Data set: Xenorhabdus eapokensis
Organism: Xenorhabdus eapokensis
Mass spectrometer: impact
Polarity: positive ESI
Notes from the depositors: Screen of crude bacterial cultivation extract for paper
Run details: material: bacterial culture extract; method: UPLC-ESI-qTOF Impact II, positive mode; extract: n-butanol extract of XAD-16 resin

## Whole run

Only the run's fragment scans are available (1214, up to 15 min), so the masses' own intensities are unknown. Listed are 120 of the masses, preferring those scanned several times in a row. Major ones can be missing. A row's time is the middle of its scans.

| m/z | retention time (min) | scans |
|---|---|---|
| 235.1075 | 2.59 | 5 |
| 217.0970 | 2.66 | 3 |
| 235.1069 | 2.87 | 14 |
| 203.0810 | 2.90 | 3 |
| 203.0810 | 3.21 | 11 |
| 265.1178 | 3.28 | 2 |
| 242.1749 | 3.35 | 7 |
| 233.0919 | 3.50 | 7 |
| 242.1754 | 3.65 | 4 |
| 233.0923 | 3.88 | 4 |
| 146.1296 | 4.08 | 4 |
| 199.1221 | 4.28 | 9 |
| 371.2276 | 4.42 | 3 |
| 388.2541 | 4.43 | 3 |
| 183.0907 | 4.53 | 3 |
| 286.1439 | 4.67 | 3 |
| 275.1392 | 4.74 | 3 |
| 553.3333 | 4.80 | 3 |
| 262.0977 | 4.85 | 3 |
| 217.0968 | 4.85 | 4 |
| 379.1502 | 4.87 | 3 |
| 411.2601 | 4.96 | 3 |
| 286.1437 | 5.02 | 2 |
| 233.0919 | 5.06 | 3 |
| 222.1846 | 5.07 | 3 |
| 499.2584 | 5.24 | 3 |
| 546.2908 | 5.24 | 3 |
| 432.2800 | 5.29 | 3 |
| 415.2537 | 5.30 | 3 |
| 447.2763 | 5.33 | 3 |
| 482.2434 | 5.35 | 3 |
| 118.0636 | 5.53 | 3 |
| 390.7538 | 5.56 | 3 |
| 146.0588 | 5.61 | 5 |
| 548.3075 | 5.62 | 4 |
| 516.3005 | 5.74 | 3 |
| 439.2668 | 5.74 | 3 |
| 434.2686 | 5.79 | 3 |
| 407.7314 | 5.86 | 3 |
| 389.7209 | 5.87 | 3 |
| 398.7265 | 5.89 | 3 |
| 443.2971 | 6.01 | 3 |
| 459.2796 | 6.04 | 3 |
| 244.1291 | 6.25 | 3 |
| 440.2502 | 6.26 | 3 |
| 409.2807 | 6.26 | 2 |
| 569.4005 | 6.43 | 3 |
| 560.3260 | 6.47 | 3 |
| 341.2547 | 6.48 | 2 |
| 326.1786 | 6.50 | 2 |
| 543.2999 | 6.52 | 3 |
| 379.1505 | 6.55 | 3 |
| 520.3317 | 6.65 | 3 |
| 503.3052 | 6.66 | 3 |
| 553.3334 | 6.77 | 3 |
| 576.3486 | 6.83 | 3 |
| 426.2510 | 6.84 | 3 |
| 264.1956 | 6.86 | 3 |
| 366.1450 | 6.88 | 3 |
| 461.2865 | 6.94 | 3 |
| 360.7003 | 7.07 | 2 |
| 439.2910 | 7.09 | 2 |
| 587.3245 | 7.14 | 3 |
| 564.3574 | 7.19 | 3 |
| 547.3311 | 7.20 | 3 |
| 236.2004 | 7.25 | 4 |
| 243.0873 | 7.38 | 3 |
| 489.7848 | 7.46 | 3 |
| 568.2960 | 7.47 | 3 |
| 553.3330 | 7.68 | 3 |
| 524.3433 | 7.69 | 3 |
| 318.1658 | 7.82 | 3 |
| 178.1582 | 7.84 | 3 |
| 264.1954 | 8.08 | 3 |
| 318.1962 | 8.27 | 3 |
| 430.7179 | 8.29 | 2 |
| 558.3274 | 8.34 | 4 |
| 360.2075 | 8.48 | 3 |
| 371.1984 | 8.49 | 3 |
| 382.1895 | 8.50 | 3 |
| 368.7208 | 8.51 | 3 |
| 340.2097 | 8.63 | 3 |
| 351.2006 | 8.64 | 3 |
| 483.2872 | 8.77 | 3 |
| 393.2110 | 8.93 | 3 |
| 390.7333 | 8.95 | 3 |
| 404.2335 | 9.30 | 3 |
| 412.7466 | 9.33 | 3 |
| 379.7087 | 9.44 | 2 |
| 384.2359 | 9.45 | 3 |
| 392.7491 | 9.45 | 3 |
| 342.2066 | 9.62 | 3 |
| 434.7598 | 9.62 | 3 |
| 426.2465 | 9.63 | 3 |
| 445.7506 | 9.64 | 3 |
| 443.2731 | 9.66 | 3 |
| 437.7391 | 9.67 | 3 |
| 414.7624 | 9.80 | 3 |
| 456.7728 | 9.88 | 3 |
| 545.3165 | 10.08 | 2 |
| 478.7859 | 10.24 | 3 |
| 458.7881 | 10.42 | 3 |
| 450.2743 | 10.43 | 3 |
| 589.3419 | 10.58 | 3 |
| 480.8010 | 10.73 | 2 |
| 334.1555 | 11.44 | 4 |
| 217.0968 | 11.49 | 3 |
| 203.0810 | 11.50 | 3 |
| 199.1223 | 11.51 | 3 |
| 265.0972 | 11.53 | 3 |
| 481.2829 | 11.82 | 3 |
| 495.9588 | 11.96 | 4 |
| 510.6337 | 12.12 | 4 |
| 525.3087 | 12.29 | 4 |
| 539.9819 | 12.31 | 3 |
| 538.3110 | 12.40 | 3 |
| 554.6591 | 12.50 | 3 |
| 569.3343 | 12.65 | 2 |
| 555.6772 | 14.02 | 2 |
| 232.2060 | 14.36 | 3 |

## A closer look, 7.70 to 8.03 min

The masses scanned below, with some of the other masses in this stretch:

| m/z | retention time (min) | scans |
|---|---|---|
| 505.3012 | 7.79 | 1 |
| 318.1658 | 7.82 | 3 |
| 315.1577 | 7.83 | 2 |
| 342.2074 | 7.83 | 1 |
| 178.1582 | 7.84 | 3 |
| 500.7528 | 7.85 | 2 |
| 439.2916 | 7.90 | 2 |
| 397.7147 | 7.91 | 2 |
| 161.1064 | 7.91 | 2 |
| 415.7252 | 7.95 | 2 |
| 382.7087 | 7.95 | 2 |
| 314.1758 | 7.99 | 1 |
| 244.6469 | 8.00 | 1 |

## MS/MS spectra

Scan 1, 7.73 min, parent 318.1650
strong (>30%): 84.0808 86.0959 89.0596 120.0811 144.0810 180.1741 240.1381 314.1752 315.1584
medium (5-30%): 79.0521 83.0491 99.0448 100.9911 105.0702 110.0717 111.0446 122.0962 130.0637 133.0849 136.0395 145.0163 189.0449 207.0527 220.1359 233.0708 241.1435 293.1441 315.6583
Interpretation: Fragments with one fitting formula: 120.0811 C8H10N+, 105.0702 C8H9+, 89.0596 C4H9O2+, 86.0959 C5H12N+, 84.0808 C5H10N+. Formula: undetermined. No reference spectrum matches.

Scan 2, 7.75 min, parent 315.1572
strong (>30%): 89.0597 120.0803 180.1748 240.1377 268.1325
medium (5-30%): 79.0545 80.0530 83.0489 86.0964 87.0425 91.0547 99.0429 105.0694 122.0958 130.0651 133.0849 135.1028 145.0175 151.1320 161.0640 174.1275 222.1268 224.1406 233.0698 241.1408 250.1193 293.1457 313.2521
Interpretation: Fragments with one fitting formula: 130.0651 C9H8N+, 91.0547 C7H7+, 89.0597 C4H9O2+, 87.0425 C4H7O2+, 86.0964 C5H12N+, 79.0545 C6H7+. Formula: undetermined. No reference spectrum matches.

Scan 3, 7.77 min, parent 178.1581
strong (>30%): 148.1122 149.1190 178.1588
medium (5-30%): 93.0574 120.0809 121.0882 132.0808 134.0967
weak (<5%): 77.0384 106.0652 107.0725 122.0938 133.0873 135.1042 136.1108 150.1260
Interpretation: Ion formula C12H20N+; adduct and structure open. Confidence 1.00. Class: Pyridines and derivatives.
Fragment ions: m/z 120.0809 C8H10N+ loss of C4H10; m/z 148.1122 C10H14N+ loss of C2H6; m/z 150.1260 C10H16N+ loss of C2H4; m/z 178.1588 C12H20N+ (precursor)

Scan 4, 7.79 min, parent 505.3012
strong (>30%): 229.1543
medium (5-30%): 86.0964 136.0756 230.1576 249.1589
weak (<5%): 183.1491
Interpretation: [M+H]+ of C26H40N4O6; a weak lead is CCC(C)C(NC(=O)C1CCCN1C(=O)C(NC(=O)C(N)Cc1ccc(O)cc1)C(C)CC)C(=O)O or something close to it. Confidence 0.53. Class: Polypeptides.
Chance of each structure for C26H40N4O6 [M+H]+: CCC(C)C(NC(=O)C1CCCN1C(=O)C(NC(=O)C(N)Cc1ccc(O)cc1)C(C)CC)C(=O)O (38%); CCC(C)C(NC(=O)C1CCCN1C(=O)C(CC(C)C)NC(=O)C(N)Cc1ccc(O)cc1)C(=O)O (in silico) (3%); CCC(C)C(NC(=O)C(N)Cc1ccc(O)cc1)C(=O)N1CCCC1C(=O)NC(CC(C)C)C(=O)O (in silico) (3%); not listed (56%)
Fragment ions: m/z 86.0964 C5H12N+; m/z 136.0756 C8H10NO+; m/z 229.1543 C11H21N2O3+; m/z 249.1589 C14H21N2O2+

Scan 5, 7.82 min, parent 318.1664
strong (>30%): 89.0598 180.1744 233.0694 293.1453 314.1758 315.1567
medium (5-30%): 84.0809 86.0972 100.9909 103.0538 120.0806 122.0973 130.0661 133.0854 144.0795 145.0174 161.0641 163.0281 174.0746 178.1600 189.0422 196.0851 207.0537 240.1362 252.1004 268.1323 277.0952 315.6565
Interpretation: Fragments with one fitting formula: 122.0973 C8H12N+, 89.0598 C4H9O2+, 86.0972 C5H12N+, 84.0809 C5H10N+. Formula: undetermined. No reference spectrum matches.

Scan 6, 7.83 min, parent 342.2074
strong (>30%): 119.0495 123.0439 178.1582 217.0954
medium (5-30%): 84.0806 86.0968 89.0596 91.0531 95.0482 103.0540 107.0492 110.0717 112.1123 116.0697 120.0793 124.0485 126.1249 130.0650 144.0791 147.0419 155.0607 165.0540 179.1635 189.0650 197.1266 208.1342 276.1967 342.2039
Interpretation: Fragments with one fitting formula: 116.0697 C5H10NO2+, 112.1123 C7H14N+, 89.0596 C4H9O2+, 86.0968 C5H12N+, 84.0806 C5H10N+. Candidate ion formulas, none certain: C21H28NO3+ 0.32. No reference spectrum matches.

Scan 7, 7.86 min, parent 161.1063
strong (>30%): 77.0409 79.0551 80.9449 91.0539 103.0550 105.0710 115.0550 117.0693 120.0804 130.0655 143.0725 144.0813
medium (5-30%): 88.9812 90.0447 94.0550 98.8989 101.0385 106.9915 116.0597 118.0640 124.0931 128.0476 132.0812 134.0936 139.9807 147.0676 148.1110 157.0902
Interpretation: Ion formula C10H13N2+; adduct and structure open. Confidence 0.98.
Fragment ions: m/z 79.0551 C6H7+ loss of C4H6N2; m/z 91.0539 C7H7+ loss of C3H6N2; m/z 101.0385 C8H5+ loss of C2H8N2; m/z 103.0550 C8H7+ loss of C2H6N2; m/z 105.0710 C8H9+ loss of C2H4N2; m/z 115.0550 C9H7+ loss of CH6N2; m/z 117.0693 C9H9+ loss of CH4N2; m/z 118.0640 C8H8N+ loss of C2H5N; m/z 120.0804 C8H10N+ loss of C2H3N; m/z 130.0655 C9H8N+ loss of CH5N; m/z 132.0812 C9H10N+ loss of CH3N

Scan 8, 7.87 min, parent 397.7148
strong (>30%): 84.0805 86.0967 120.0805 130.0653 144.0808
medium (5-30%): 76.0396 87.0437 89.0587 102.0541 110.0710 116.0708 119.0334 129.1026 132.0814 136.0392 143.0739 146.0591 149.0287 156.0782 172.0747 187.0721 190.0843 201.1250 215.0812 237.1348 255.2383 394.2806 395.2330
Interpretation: Fragments with one fitting formula: 132.0814 C9H10N+, 130.0653 C9H8N+, 116.0708 C5H10NO2+, 102.0541 C4H8NO2+, 89.0587 C4H9O2+, 87.0437 C4H7O2+, 86.0967 C5H12N+, 84.0805 C5H10N+, 76.0396 C2H6NO2+. Formula: undetermined. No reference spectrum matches.

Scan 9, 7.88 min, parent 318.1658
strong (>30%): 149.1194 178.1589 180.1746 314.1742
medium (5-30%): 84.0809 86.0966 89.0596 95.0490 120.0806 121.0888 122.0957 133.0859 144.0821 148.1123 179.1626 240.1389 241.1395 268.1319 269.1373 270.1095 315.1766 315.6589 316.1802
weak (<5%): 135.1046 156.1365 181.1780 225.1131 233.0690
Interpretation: Fragments with one fitting formula: 148.1123 C10H14N+, 89.0596 C4H9O2+, 86.0966 C5H12N+, 84.0809 C5H10N+. Formula: undetermined. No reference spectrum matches.

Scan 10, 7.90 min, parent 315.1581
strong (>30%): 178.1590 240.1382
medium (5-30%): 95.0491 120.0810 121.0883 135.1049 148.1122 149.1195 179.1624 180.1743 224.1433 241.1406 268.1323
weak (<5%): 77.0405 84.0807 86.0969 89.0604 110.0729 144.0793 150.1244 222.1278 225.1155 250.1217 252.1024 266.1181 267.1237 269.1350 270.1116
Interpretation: Fragments with one fitting formula: 148.1122 C10H14N+, 120.0810 C8H10N+. Formula: undetermined. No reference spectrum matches.

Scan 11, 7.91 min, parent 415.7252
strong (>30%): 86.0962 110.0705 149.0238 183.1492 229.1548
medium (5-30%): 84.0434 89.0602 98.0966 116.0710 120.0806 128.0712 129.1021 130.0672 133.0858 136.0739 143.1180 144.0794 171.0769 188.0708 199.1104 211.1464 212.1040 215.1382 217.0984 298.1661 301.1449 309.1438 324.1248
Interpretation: Fragments with one fitting formula: 116.0710 C5H10NO2+, 98.0966 C6H12N+, 89.0602 C4H9O2+, 86.0962 C5H12N+. Formula: undetermined. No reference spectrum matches.

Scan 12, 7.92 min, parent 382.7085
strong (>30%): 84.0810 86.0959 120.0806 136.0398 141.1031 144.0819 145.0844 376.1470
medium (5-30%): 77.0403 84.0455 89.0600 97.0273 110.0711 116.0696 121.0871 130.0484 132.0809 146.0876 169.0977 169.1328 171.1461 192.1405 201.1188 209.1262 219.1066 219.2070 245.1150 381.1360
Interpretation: Fragments with one fitting formula: 132.0809 C9H10N+, 116.0696 C5H10NO2+, 89.0600 C4H9O2+, 86.0959 C5H12N+, 84.0810 C5H10N+, 84.0455 C4H6NO+. Formula: undetermined. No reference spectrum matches.

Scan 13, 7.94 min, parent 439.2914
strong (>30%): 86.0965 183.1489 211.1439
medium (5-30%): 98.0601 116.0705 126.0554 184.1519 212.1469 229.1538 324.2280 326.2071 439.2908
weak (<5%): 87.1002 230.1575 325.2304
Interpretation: Ion C22H39N4O5+, likely [M+H]+ of C22H38N4O5; structure open. Confidence 0.99. Class: Polypeptides.
Chance of each structure for C22H38N4O5 [M+H]+: CC(C)CC(N)C(=O)N1CCCC1C(=O)NC(CC(C)C)C(=O)N1CCCC1C(=O)O (in silico) (7%); CCC(C)C(N)C(=O)N1CCCC1C(=O)NC(CC(C)C)C(=O)N1CCCC1C(=O)O (in silico) (4%); CCC(C)C(NC(=O)C1CCCN1C(=O)C(N)CC(C)C)C(=O)N1CCCC1C(=O)O (in silico) (3%); not listed (86%)
Fragment ions: m/z 86.0965 C5H12N+; m/z 98.0601 C5H8NO+; m/z 116.0705 C5H10NO2+; m/z 126.0554 C6H8NO2+; m/z 183.1489 C10H19N2O+; m/z 211.1439 C11H19N2O2+; m/z 229.1538 C11H21N2O3+; m/z 324.2280 C17H30N3O3+ loss of C5H9NO2; m/z 326.2071 C16H28N3O4+ loss of C6H11NO; m/z 439.2908 C22H39N4O5+ (precursor)

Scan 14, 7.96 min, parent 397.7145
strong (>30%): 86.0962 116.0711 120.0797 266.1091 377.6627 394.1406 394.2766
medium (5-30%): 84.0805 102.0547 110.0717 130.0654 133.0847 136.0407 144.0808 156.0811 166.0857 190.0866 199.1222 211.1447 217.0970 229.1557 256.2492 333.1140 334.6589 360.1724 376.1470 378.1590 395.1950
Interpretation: Fragments with one fitting formula: 156.0811 C11H10N+, 130.0654 C9H8N+, 116.0711 C5H10NO2+, 102.0547 C4H8NO2+, 86.0962 C5H12N+, 84.0805 C5H10N+. Formula: undetermined. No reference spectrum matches.

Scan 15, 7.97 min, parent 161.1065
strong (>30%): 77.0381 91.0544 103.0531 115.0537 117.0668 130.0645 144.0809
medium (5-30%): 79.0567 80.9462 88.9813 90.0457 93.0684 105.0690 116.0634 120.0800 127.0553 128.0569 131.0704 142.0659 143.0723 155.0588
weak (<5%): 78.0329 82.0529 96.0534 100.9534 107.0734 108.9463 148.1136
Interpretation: Ion C10H13N2+, likely [M+H]+ of C10H12N2; structure open. Confidence 0.88.
Chance of each structure for C10H12N2 [M+H]+: Tryptamine, NCCc1c[nH]c2ccccc12 (7%); Anatabine, C1=CCC(c2cccnc2)NC1 (4%); 4,5-dihydro-3H-2-benzazepin-1-amine, NC1=NCCCc2ccccc21 (3%); not listed (86%)
Fragment ions: m/z 77.0381 C6H5+ loss of C4H8N2; m/z 91.0544 C7H7+ loss of C3H6N2; m/z 93.0684 C7H9+ loss of C3H4N2; m/z 103.0531 C8H7+ loss of C2H6N2; m/z 105.0690 C8H9+ loss of C2H4N2; m/z 115.0537 C9H7+ loss of CH6N2; m/z 120.0800 C8H10N+ loss of C2H3N; m/z 130.0645 C9H8N+ loss of CH5N

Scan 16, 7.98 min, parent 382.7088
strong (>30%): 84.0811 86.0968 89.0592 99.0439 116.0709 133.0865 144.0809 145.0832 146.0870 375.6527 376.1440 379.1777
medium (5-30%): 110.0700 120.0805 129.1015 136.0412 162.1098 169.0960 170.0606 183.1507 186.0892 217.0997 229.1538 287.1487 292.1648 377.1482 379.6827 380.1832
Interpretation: Fragments with one fitting formula: 116.0709 C5H10NO2+, 89.0592 C4H9O2+, 86.0968 C5H12N+, 84.0811 C5H10N+. Formula: undetermined. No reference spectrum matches.

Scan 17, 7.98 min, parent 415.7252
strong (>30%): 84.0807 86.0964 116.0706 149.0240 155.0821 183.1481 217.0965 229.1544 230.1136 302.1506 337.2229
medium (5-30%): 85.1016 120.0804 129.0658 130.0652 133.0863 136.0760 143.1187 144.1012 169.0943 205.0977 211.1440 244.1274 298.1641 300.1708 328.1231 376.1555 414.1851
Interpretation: Fragments with one fitting formula: 130.0652 C9H8N+, 116.0706 C5H10NO2+, 86.0964 C5H12N+, 85.1016 C6H13+, 84.0807 C5H10N+. Formula: undetermined. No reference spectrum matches.

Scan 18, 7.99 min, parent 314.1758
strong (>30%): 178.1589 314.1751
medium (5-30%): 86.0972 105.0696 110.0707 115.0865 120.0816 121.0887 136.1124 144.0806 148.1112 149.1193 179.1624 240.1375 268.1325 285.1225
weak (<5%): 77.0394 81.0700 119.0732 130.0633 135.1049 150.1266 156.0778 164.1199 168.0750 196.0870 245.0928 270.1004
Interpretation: Fragments with one fitting formula: 136.1124 C9H14N+, 115.0865 C5H11N2O+, 86.0972 C5H12N+. Candidate ion formulas, none certain: C19H24NO3+ 0.27. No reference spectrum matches.

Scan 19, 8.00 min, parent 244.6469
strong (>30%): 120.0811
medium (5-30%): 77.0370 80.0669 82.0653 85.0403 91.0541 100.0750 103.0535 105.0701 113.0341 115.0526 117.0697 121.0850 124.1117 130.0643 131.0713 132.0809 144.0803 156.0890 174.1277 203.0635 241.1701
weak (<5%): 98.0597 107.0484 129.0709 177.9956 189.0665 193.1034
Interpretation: Formula: undetermined. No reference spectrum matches.

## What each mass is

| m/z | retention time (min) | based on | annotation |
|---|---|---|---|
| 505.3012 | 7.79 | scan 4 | tentatively CCC(C)C(NC(=O)C1CCCN1C(=O)C(NC(=O)C(N)Cc1ccc(O)cc1)C(C)CC)C(=O)O or an isomer, C26H40N4O6 [M+H]+ |
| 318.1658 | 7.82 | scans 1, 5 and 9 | unknown |
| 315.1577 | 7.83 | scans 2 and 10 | unknown |
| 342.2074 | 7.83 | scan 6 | unknown |
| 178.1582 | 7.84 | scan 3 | C12H20N+ |
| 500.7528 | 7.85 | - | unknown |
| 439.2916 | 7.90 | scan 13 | probably C22H38N4O5 [M+H]+ |
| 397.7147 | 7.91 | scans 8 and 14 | unknown |
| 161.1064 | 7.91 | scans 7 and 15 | probably C10H12N2 [M+H]+ |
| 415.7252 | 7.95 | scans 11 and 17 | unknown |
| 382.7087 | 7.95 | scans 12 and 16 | unknown |
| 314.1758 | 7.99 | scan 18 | unknown |
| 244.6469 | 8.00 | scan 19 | unknown |